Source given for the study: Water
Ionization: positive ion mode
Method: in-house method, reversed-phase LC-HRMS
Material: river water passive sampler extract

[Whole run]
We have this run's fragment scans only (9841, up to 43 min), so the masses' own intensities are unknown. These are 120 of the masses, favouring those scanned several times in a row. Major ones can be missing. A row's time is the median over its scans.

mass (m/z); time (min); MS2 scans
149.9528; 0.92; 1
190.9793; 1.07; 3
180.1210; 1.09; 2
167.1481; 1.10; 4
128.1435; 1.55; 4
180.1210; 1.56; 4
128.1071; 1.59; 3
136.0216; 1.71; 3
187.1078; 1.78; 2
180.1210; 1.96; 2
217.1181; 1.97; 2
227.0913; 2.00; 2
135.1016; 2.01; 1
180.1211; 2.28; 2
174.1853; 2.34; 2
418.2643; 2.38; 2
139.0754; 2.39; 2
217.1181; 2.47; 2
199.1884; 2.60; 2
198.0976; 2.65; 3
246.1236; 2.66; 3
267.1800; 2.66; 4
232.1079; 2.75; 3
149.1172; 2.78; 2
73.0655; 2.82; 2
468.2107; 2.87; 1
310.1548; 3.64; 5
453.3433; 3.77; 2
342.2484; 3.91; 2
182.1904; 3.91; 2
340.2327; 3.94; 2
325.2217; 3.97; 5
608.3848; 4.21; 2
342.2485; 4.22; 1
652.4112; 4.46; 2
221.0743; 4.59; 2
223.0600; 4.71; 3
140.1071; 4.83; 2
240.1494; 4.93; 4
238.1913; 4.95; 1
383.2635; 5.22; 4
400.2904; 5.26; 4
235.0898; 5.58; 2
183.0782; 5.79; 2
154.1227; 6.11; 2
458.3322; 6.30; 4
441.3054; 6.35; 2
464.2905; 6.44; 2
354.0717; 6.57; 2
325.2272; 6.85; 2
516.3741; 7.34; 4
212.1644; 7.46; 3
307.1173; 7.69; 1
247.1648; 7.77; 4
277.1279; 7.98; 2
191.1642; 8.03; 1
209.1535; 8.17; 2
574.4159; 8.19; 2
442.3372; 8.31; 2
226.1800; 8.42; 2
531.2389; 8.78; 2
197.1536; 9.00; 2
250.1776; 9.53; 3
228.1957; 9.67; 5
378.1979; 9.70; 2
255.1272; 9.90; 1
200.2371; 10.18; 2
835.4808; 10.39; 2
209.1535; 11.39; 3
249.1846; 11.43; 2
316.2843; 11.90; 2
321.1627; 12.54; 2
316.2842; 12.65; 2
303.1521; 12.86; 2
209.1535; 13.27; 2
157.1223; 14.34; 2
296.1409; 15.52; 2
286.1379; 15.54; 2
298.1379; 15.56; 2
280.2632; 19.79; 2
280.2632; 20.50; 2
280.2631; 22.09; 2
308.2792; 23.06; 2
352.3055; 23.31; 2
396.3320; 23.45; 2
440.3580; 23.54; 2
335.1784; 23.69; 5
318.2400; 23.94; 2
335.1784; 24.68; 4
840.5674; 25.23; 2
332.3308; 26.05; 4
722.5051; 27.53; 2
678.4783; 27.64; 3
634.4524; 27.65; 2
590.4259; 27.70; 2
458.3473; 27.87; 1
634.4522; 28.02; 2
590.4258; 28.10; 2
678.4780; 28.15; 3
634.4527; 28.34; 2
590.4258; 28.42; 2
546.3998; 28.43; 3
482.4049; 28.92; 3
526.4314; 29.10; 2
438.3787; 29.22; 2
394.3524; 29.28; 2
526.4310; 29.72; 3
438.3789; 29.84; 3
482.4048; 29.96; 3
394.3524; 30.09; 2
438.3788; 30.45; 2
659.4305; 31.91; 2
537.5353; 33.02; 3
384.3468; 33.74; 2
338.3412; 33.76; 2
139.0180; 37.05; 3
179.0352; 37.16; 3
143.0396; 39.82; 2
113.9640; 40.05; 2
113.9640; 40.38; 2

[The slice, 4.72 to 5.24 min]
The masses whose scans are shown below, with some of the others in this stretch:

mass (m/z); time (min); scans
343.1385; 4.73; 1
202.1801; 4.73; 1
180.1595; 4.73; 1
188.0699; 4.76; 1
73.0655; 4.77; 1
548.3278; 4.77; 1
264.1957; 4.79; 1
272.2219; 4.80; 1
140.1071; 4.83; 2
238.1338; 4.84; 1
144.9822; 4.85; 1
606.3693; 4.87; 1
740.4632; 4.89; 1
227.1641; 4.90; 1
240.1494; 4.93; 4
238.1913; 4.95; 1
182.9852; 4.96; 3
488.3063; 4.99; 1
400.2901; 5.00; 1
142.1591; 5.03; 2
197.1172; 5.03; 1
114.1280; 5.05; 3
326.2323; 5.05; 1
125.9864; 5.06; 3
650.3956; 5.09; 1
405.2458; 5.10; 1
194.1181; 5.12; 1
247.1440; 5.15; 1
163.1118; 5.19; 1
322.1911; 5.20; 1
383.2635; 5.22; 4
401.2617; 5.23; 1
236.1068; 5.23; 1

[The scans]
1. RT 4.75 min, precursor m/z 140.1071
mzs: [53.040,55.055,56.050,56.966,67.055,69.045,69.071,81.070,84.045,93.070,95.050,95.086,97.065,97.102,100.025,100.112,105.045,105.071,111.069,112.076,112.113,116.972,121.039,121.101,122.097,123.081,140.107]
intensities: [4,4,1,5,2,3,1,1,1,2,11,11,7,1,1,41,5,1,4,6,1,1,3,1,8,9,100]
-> Likely formula C8H13NO ([M+H]+, ion C8H14NO+).
Peak formulas, by exact mass: 140.107 = precursor; 123.081 = C8H11O+ loss of NH3; 122.097 = C8H12N+ loss of H2O; 112.076 = C6H10NO+ loss of C2H4; 97.065 = C6H9O+ loss of C2H5N; 95.086 = C7H11+ loss of CH3NO; 95.050 = C6H7O+ loss of C2H7N; 67.055 = C5H7+ loss of C3H7NO; 55.055 = C4H7+ loss of C4H7NO; 53.040 = C4H5+ loss of C4H9NO

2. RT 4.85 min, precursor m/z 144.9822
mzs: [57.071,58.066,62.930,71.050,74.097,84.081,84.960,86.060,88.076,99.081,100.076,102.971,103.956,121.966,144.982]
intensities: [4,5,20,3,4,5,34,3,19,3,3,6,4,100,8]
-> Likely iron adduct ion: FeC3H7NO2+.

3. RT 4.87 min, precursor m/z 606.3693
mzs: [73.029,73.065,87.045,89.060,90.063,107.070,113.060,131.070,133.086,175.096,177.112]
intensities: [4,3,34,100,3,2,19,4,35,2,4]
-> Likely formula C26H52O14 ([M+NH4]+, ion C26H56NO14+). Class: Carboxylic acids and derivatives.
Chance of each structure for C26H52O14 [M+NH4]+: CC(=O)OCCOCCOCCOCCOCCOCCOCCOCCOCCOCCOCCOCCO (in silico) 23%; not listed 77%
Peak formulas, by exact mass: 177.112 = C8H17O4+; 133.086 = C6H13O3+; 131.070 = C6H11O3+; 113.060 = C6H9O2+; 89.060 = C4H9O2+; 87.045 = C4H7O2+; 73.029 = C3H5O2+

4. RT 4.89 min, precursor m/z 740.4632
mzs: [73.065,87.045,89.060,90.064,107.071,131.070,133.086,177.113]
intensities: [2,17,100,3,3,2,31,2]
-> [M+NH4]+ of C32H66O17, probably HO-PEG16-OH, OCCOCCOCCOCCOCCOCCOCCOCCOCCOCCOCCOCCOCCOCCOCCOCCO. Class: Organooxygen compounds.
Chance of each structure for C32H66O17 [M+NH4]+: HO-PEG16-OH, OCCOCCOCCOCCOCCOCCOCCOCCOCCOCCOCCOCCOCCOCCOCCOCCO 84%; not listed 16%
Peak formulas, by exact mass: 133.086 = C6H13O3+ from *CCOCCOCCO; 89.060 = C4H9O2+ from *CCOCCO; 87.045 = C4H7O2+

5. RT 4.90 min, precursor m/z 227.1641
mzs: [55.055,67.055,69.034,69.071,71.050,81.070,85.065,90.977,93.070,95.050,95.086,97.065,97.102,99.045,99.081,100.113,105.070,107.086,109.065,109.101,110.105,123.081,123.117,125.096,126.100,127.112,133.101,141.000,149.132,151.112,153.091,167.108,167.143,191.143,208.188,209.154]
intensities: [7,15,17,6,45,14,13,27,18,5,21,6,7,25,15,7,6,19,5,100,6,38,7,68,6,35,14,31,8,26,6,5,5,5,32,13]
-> Likely formula C13H22O3 ([M+H]+, ion C13H23O3+).
Peak formulas, by exact mass: 209.154 = C13H21O2+ loss of H2O; 191.143 = C13H19O+ loss of 2 H2O; 167.143 = C11H19O+ loss of C2H4O2; 167.108 = C10H15O2+ loss of C3H8O; 153.091 = C9H13O2+ loss of C4H10O; 151.112 = C10H15O+ loss of C3H8O2; 149.132 = C11H17+ loss of C2H6O3; 133.101 = C10H13+; 127.112 = C8H15O+; 125.096 = C8H13O+; 123.117 = C9H15+; 123.081 = C8H11O+; 109.101 = C8H13+; 109.065 = C7H9O+; 107.086 = C8H11+; 105.070 = C8H9+; 99.081 = C6H11O+; 99.045 = C5H7O2+; 97.102 = C7H13+; 97.065 = C6H9O+; 95.086 = C7H11+; 95.050 = C6H7O+; 93.070 = C7H9+; 85.065 = C5H9O+; 81.070 = C6H9+; 71.050 = C4H7O+; 69.071 = C5H9+; 69.034 = C4H5O+; 67.055 = C5H7+; 55.055 = C4H7+

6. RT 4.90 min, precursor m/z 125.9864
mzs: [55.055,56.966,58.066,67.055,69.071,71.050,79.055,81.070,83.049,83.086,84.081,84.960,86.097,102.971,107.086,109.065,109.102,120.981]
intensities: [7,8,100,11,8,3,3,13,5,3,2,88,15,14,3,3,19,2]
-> Unknown.

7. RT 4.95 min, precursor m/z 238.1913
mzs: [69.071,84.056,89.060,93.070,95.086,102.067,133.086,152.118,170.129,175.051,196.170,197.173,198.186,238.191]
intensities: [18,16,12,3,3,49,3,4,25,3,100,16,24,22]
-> Ion formula probably C13H24N3O+. The call may need more than this one scan.
Peak formulas, by exact mass: 238.191 = precursor; 198.186 = C12H24NO+ loss of CN2; 196.170 = C12H22NO+ loss of CH2N2; 170.129 = C8H16N3O+ loss of C5H8; 152.118 = C8H14N3+ loss of C5H10O; 102.067 = C3H8N3O+; 84.056 = C3H6N3+; 69.071 = C5H9+

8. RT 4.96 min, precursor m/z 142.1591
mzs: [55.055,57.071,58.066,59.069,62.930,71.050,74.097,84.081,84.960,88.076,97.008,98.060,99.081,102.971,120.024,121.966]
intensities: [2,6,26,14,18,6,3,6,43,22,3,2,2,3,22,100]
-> Composition C9H20N+; not identified further. This scan alone may not settle the call. Some main peaks are unassigned, so the spectrum may be mixed.

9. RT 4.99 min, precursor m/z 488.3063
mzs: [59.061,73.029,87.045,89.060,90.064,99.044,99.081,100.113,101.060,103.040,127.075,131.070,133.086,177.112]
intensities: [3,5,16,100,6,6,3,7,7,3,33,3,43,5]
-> Likely formula C21H42O11 ([M+NH4]+, ion C21H46NO11+). Class: Organooxygen compounds.
Chance of each structure for C21H42O11 [M+NH4]+: CCOC(=O)CCOCCOCCOCCOCCOCCOCCOCCOCCO 6%; OCCOCCOCCOCCOCCOCCOCCOCCOCCOCC1CO1 4%; not listed 90%
Peak formulas, by exact mass: 177.112 = C8H17O4+; 133.086 = C6H13O3+; 127.075 = C7H11O2+; 101.060 = C5H9O2+; 99.044 = C5H7O2+; 89.060 = C4H9O2+; 87.045 = C4H7O2+; 73.029 = C3H5O2+

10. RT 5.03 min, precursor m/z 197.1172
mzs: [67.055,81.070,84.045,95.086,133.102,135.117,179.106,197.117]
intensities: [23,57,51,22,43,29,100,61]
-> Composition C11H17O3+; not identified further.
Chance of each structure for C11H16O3 [M+H]+: 4,13-dioxabicyclo[8.2.1]tridec-2-en-5-one, O=C1CCCCC2CCC(C=CO1)O2 14%; Loliolide, CC1(C)CC(O)CC2(C)OC(=O)C=C12 9%; not listed 77%
Peak formulas, by exact mass: 197.117 = precursor; 135.117 = C10H15+ loss of CH2O3; 133.102 = C10H13+ loss of CH2O2 + H2O; 95.086 = C7H11+; 81.070 = C6H9+; 67.055 = C5H7+

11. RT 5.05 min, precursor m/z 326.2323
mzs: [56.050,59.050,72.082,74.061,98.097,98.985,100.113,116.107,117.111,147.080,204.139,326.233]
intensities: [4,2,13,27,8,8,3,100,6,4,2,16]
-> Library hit: Bisoprolol; C18H31NO4; [M+H]+; CC(C)NCC(O)COc1ccc(COCCOC(C)C)cc1.
Peak formulas, by exact mass: 326.233 = precursor; 147.080 = C10H11O+; 116.107 = C6H14NO+ from *CC(O)CNC(C)C; 98.097 = C6H12N+; 74.061 = C3H8NO+; 72.082 = C4H10N+ from *CNC(C)C; 56.050 = C3H6N+

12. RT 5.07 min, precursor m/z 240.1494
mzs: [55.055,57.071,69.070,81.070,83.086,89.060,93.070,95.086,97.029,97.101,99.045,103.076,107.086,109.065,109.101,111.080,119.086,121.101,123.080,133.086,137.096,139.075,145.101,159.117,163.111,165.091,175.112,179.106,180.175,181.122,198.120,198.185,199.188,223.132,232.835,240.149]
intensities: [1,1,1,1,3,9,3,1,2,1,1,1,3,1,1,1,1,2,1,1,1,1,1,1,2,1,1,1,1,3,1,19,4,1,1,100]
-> Fragments with one fitting formula: 145.101 C11H13+, 121.101 C9H13+, 119.086 C9H11+, 109.101 C8H13+, 107.086 C8H11+, 93.070 C7H9+, 81.070 C6H9+.

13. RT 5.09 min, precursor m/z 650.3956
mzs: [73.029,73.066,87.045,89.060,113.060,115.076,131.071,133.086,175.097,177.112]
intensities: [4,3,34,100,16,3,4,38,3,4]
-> Likely formula C28H56O15 ([M+NH4]+, ion C28H60NO15+).
Chance of each structure: COC(=O)CCOCCOCCOCCOCCOCCOCCOCCOCCOCCOCCOCCOCCO as [M+NH4]+ 24%; CC(=O)OCCOCCOCCOCCOCCOCCOCCOCCOCCOCCOCCOCCOCCO as [M+NH4]+ 9%; NOCCOCCOCCOCCOCCOCCOCCOCCOCCOCCOCCOCCOCCOCCO as [M+H]+ 7%; O=CCOCCOCCOCCOCCOCCOCCOCCOCCOCCOCCOCCOCCOCCO as [M+NH4]+ (in silico) 3%; not listed 57%
Peak formulas, by exact mass: 133.086 = C6H13O3+; 113.060 = C6H9O2+; 89.060 = C4H9O2+; 87.045 = C4H7O2+; 73.029 = C3H5O2+

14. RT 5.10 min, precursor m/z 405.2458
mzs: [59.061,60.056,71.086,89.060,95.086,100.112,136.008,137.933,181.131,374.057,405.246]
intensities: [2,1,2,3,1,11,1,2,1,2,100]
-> Composition C18H38NaO8+; not identified further. This ion alone may not settle the call.

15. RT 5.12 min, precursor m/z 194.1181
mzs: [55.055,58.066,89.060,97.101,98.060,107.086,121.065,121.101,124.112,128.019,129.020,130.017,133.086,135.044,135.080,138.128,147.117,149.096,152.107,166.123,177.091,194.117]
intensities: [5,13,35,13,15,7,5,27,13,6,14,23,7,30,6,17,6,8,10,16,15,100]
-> Ion formula probably C11H16NO2+. The call may need more than this one scan.
Peak formulas, by exact mass: 194.117 = precursor; 177.091 = C11H13O2+ loss of NH3; 166.123 = C10H16NO+ loss of CO; 152.107 = C9H14NO+ loss of C2H2O; 149.096 = C10H13O+ loss of CH3NO; 138.128 = C9H16N+ loss of C2O2; 135.080 = C9H11O+ loss of C2H5NO; 135.044 = C8H7O2+ loss of C3H9N; 124.112 = C8H14N+ loss of C3H2O2; 121.101 = C9H13+ loss of C2H3NO2; 121.065 = C8H9O+ loss of C3H7NO; 107.086 = C8H11+ loss of C3H5NO2; 98.060 = C5H8NO+ loss of C6H8O; 97.101 = C7H13+ loss of C4H3NO2; 58.066 = C3H8N+; 55.055 = C4H7+

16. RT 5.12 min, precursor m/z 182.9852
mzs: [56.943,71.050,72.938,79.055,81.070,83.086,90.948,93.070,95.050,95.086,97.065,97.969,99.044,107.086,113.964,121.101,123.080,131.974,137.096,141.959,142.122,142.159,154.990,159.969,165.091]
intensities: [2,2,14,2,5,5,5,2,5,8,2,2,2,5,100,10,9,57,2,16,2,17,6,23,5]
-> Reads as inorganic or metal-containing ion. This scan alone may not settle the call.

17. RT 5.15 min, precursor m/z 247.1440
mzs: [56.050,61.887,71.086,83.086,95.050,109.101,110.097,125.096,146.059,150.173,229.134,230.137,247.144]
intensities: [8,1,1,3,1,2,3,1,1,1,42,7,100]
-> Composition C14H19N2O2+; not identified further.
Peak formulas, by exact mass: 247.144 = precursor; 229.134 = C14H17N2O+ loss of H2O; 110.097 = C7H12N+; 83.086 = C6H11+; 56.050 = C3H6N+

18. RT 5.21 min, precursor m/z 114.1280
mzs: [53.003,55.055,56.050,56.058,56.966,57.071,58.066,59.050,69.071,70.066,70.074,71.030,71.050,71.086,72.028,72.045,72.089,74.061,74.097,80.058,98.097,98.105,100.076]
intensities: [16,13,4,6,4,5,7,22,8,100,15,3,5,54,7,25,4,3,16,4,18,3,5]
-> Ion formula probably C7H16N+.
Peak formulas, by exact mass: 98.097 = C6H12N+ loss of CH4; 74.097 = C4H12N+ loss of C3H4; 71.086 = C5H11+ loss of C2H5N; 70.066 = C4H8N+ loss of C3H8; 69.071 = C5H9+ loss of C2H7N; 58.066 = C3H8N+ loss of C4H8; 57.071 = C4H9+ loss of C3H7N; 55.055 = C4H7+ loss of C3H9N

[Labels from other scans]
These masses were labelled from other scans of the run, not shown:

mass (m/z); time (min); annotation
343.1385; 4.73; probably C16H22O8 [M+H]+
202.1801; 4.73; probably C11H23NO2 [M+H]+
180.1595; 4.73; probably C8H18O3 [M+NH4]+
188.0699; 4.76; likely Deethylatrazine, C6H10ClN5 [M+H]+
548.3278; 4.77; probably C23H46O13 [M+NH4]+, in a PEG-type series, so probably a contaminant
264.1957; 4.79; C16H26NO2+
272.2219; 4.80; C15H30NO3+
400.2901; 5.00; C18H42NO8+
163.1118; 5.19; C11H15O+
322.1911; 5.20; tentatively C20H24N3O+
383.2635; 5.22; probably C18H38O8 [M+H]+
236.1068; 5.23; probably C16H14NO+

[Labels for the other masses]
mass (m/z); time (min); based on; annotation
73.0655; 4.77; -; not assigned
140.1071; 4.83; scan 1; probably C8H13NO [M+H]+
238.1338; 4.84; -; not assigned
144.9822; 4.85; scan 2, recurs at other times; probably an iron adduct ion (perhaps background, or a peak's tail)
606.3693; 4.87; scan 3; probably C26H52O14 [M+NH4]+, in a PEG-type series, so probably a contaminant
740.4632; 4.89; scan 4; likely HO-PEG16-OH, C32H66O17 [M+NH4]+, usually a lab contaminant
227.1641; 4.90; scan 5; probably C13H22O3 [M+H]+
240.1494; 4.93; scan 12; not assigned
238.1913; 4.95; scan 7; tentatively C13H24N3O+
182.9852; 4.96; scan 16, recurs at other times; probably an inorganic or metal-containing ion (perhaps background, or a peak's tail)
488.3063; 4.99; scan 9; probably C21H42O11 [M+NH4]+
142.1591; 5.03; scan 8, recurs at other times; probably C9H20N+ (the spectrum may be mixed) (perhaps background, or a peak's tail)
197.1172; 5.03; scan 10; C11H17O3+
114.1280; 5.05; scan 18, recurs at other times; tentatively C7H16N+ (perhaps background, or a peak's tail)
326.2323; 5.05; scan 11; putatively Bisoprolol, C18H31NO4 [M+H]+
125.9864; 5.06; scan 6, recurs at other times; not assigned (perhaps background, or a peak's tail)
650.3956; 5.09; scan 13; probably C28H56O15 [M+NH4]+, in a PEG-type series, so probably a contaminant
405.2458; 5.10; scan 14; probably C18H38NaO8+
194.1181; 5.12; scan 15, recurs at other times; tentatively C11H16NO2+ (perhaps background, or a peak's tail)
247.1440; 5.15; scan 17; C14H19N2O2+
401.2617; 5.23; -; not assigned